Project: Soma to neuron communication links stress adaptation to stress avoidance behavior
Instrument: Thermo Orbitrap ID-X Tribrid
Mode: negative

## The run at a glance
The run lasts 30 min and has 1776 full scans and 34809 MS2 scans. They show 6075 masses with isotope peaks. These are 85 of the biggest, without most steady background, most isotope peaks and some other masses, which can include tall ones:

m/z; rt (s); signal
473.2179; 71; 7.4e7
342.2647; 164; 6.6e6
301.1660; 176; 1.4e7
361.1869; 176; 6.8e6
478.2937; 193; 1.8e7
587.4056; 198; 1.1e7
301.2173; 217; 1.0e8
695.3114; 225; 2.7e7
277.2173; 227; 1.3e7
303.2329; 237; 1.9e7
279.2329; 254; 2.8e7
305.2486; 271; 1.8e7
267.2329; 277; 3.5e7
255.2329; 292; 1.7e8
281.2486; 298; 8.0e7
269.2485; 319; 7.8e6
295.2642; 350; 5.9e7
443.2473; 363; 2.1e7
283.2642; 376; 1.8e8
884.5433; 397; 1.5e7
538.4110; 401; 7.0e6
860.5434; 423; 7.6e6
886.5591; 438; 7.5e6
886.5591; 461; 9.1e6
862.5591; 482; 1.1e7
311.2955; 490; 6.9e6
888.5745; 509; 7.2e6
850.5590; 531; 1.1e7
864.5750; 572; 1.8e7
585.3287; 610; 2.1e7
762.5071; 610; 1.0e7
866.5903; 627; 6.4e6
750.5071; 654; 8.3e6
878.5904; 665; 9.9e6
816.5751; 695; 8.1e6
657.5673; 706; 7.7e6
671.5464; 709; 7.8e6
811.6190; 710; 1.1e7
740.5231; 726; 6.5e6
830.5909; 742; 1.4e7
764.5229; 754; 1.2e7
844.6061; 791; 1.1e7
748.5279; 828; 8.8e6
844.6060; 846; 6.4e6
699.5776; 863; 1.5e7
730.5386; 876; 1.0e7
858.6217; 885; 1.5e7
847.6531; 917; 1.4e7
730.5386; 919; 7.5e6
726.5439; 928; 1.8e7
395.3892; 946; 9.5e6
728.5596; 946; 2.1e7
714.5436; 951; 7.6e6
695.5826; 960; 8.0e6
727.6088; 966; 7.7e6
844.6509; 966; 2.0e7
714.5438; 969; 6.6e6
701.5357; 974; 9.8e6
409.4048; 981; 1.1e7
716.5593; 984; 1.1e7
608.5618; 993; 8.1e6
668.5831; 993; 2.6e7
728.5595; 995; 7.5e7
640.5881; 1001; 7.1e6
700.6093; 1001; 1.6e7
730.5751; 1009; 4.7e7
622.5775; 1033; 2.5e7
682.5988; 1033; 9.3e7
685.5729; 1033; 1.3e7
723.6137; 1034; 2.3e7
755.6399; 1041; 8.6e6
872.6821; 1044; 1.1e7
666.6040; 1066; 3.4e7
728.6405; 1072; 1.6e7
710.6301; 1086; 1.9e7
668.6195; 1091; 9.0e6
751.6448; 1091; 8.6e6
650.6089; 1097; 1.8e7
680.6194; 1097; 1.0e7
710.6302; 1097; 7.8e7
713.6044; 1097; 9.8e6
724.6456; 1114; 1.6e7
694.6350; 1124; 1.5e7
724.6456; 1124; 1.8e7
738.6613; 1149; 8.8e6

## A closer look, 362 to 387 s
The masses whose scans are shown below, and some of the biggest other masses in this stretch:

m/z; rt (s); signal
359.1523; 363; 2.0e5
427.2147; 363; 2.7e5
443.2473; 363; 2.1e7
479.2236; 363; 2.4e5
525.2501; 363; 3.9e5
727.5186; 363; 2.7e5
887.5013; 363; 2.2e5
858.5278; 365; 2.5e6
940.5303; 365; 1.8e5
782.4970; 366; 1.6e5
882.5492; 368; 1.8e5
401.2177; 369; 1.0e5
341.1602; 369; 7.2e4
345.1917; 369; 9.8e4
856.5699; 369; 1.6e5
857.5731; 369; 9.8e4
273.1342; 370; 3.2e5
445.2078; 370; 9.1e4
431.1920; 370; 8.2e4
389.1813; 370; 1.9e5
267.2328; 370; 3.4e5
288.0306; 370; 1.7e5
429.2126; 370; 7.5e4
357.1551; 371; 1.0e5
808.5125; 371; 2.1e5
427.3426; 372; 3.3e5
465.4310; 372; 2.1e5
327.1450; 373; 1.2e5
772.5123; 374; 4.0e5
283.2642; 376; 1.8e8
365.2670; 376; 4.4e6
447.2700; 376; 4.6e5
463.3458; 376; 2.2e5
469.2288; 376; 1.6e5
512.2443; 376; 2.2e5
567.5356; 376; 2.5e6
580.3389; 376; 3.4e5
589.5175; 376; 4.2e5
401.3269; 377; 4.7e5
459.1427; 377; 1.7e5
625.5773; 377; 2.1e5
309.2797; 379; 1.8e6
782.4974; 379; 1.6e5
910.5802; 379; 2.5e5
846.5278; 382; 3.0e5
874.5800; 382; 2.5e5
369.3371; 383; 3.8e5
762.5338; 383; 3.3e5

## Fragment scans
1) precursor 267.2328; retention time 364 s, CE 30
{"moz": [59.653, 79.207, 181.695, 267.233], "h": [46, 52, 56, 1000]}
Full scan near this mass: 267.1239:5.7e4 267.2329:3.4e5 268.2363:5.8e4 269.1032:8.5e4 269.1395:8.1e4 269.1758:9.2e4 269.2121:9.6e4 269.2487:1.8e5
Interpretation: The ion is C17H31O2-. This scan alone may not settle the call.

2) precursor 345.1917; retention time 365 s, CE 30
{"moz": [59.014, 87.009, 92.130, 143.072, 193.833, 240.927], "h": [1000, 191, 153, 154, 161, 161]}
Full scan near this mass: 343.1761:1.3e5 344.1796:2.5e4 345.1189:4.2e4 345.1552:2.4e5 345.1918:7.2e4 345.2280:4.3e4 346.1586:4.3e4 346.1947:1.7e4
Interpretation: The ion is C17H29O7-. This scan alone may not settle the call. Estimated probability 0.95. The spectrum may be mixed.
Assigned peaks: 59.014: C2H3O2-; 87.009: C3H3O3-; 143.072: C7H11O3-

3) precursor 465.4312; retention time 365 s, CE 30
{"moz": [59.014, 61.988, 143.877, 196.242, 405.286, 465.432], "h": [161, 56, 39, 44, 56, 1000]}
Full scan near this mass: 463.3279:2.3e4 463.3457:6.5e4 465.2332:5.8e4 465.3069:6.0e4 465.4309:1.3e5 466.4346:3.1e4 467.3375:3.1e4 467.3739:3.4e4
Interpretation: Best ion formula, uncertain: C30H57O3-. This scan alone may not settle the call.

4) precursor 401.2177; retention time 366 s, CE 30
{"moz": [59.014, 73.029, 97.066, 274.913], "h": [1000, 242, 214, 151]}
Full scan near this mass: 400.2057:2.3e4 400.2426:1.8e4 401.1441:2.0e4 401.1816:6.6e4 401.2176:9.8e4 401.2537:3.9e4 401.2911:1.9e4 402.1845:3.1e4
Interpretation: The ion is C20H33O8-. Estimated probability 1.00.
Assigned peaks: 59.014: C2H3O2-; 73.029: C3H5O2-; 97.066: C6H9O-

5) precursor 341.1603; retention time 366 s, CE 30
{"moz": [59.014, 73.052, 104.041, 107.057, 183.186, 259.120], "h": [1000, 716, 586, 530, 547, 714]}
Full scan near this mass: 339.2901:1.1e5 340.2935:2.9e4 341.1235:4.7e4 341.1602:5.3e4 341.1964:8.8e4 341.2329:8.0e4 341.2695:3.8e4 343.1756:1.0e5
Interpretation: The ion is C17H25O7-. This scan alone may not settle the call. The spectrum may be mixed.

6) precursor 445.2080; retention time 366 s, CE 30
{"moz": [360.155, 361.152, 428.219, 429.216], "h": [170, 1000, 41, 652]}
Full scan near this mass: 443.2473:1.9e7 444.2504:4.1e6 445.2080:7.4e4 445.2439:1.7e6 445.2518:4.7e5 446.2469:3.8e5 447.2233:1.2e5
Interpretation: Best ion formula, uncertain: C21H33O10-. This scan alone may not settle the call. The spectrum may be mixed.

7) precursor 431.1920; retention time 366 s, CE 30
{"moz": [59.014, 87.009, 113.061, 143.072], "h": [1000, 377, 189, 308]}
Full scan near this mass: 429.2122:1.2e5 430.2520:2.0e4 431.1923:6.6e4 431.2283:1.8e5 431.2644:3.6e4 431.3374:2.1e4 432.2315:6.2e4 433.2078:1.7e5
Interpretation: The ion is C20H31O10-. Estimated probability 0.95.
Assigned peaks: 59.014: C2H3O2-; 87.009: C3H3O3-; 113.061: C6H9O2-

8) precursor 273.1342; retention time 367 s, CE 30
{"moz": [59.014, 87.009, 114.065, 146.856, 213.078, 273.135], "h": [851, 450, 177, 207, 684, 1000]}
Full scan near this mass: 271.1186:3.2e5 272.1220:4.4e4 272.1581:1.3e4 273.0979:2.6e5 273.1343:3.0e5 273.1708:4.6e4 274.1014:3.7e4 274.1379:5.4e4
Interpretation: The ion is C13H21O6-. Estimated probability 0.94.
Assigned peaks: 59.014: C2H3O2-; 87.009: C3H3O3-; 213.078: C10H13O5-; 273.135: precursor

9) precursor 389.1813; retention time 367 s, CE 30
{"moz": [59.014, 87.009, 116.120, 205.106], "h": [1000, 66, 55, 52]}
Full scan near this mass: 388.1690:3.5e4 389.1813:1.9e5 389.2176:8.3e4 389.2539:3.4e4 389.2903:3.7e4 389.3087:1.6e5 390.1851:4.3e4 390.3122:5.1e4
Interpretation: The ion is C18H29O9-. Estimated probability 0.95.
Assigned peaks: 59.014: C2H3O2-; 87.009: C3H3O3-

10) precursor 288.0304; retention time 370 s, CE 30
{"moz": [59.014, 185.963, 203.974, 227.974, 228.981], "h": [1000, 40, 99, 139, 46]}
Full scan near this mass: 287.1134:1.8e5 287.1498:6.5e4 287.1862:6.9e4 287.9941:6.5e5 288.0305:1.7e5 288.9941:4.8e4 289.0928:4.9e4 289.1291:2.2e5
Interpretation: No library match. Candidate ion formulas, none certain: C11H12Cl2N3O2- 0.19. The spectrum may be mixed.

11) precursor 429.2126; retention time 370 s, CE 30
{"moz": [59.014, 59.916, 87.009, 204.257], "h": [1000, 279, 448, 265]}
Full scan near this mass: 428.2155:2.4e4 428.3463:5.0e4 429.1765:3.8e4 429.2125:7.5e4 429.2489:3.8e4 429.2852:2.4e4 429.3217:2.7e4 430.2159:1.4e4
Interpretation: Best ion formula, uncertain: C21H33O9-. Estimated probability 0.72. The spectrum may be mixed.
Assigned peaks: 59.014: C2H3O2-; 87.009: C3H3O3-

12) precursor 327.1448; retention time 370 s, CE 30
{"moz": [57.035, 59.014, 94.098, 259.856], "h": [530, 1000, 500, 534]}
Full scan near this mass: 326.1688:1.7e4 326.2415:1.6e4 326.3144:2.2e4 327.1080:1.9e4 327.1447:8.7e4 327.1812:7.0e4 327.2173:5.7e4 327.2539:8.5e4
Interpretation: Best ion formula, uncertain: C16H23O7-. Estimated probability 0.85. The spectrum may be mixed.
Assigned peaks: 57.035: C3H5O-; 59.014: C2H3O2-

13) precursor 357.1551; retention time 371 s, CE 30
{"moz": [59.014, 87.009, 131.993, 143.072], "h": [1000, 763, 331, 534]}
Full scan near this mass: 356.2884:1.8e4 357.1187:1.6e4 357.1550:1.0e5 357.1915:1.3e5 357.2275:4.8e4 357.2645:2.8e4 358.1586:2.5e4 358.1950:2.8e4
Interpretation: Best ion formula, uncertain: C17H25O8-. Estimated probability 0.89. The spectrum may be mixed.
Assigned peaks: 59.014: C2H3O2-; 87.009: C3H3O3-; 143.072: C7H11O3-

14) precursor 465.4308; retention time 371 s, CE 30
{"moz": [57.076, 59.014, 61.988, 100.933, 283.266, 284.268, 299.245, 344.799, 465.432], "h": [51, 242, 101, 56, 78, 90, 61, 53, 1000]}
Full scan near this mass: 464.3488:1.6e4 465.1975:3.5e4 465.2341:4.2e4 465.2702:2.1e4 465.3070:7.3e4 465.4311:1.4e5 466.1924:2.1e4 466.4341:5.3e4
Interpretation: Best ion formula, uncertain: C30H57O3-. This scan alone may not settle the call. The spectrum may be mixed.

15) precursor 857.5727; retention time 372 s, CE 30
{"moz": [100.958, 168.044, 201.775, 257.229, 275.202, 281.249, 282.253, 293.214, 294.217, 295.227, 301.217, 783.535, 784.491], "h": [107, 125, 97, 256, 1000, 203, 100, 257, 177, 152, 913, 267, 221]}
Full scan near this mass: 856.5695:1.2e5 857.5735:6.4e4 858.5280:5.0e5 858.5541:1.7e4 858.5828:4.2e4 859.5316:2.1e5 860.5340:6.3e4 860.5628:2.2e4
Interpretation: Probably PC 36:4;O, C44H80NO9P, as [M+CH3COO]-. What was isolated is the M+1 isotope of that ion. Estimated probability 0.87.

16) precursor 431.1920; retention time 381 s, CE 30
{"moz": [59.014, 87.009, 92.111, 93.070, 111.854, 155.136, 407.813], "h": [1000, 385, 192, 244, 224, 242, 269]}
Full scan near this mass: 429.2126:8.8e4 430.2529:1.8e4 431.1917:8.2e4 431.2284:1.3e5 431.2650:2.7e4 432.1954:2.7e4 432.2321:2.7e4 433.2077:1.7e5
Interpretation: Best ion formula, uncertain: C20H31O10-. Estimated probability 0.59. The spectrum may be mixed.
Assigned peaks: 59.014: C2H3O2-; 87.009: C3H3O3-; 93.070: C7H9-

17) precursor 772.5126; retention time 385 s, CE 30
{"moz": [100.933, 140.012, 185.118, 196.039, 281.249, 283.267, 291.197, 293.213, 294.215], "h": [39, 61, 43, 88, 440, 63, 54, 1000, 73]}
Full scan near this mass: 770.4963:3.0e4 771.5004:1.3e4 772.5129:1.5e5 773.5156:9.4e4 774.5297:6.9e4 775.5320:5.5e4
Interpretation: C41H76NO10P, [M-H]-: PE 36:3;O2 or an isomer (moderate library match). Compound class: phosphatidylethanolamine.
Assigned peaks: 140.012: C2H7NO4P-; 185.118: C10H17O3-; 196.039: C5H11NO5P-; 281.249: C18H33O2-; 291.197: C18H27O3-; 293.213: C18H29O3-

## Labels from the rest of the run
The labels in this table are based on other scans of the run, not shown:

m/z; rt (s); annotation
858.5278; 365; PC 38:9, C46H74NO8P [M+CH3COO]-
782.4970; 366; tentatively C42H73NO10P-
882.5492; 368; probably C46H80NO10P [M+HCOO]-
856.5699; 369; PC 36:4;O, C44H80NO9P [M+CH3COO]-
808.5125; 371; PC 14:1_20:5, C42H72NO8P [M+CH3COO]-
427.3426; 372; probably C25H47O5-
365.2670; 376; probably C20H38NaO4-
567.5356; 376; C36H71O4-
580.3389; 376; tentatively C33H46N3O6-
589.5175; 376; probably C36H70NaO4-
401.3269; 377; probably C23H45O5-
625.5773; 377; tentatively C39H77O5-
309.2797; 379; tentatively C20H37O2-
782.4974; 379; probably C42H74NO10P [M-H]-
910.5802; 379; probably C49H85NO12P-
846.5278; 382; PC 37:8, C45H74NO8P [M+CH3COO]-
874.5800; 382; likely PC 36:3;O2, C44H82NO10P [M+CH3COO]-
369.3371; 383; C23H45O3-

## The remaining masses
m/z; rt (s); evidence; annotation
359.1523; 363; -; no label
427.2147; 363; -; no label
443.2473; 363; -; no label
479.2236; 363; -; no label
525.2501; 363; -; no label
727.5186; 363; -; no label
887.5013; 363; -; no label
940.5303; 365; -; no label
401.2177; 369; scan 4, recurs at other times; C20H33O8- (perhaps background, or a peak's tail)
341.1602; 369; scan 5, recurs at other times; probably C17H25O7- (the spectrum may be mixed) (perhaps background, or a peak's tail)
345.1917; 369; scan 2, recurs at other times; probably C17H29O7- (the spectrum may be mixed) (perhaps background, or a peak's tail)
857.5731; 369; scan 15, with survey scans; probably an isotope peak of 856.5699
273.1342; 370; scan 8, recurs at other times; C13H21O6- (perhaps background, or a peak's tail)
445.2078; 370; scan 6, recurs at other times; tentatively C21H33O10- (the spectrum may be mixed) (perhaps background, or a peak's tail)
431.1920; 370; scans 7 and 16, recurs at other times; C20H31O10- (perhaps background, or a peak's tail)
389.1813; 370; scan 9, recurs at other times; C18H29O9- (perhaps background, or a peak's tail)
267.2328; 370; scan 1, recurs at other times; probably C17H31O2- (perhaps background, or a peak's tail)
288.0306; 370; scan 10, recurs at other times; no label (perhaps background, or a peak's tail)
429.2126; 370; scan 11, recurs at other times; tentatively C21H33O9- (the spectrum may be mixed) (perhaps background, or a peak's tail)
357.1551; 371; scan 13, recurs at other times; tentatively C17H25O8- (the spectrum may be mixed) (perhaps background, or a peak's tail)
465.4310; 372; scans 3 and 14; tentatively C30H57O3-
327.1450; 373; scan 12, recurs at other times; tentatively C16H23O7- (the spectrum may be mixed) (perhaps background, or a peak's tail)
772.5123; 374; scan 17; tentatively PE 36:3;O2 or an isomer, C41H76NO10P [M-H]-
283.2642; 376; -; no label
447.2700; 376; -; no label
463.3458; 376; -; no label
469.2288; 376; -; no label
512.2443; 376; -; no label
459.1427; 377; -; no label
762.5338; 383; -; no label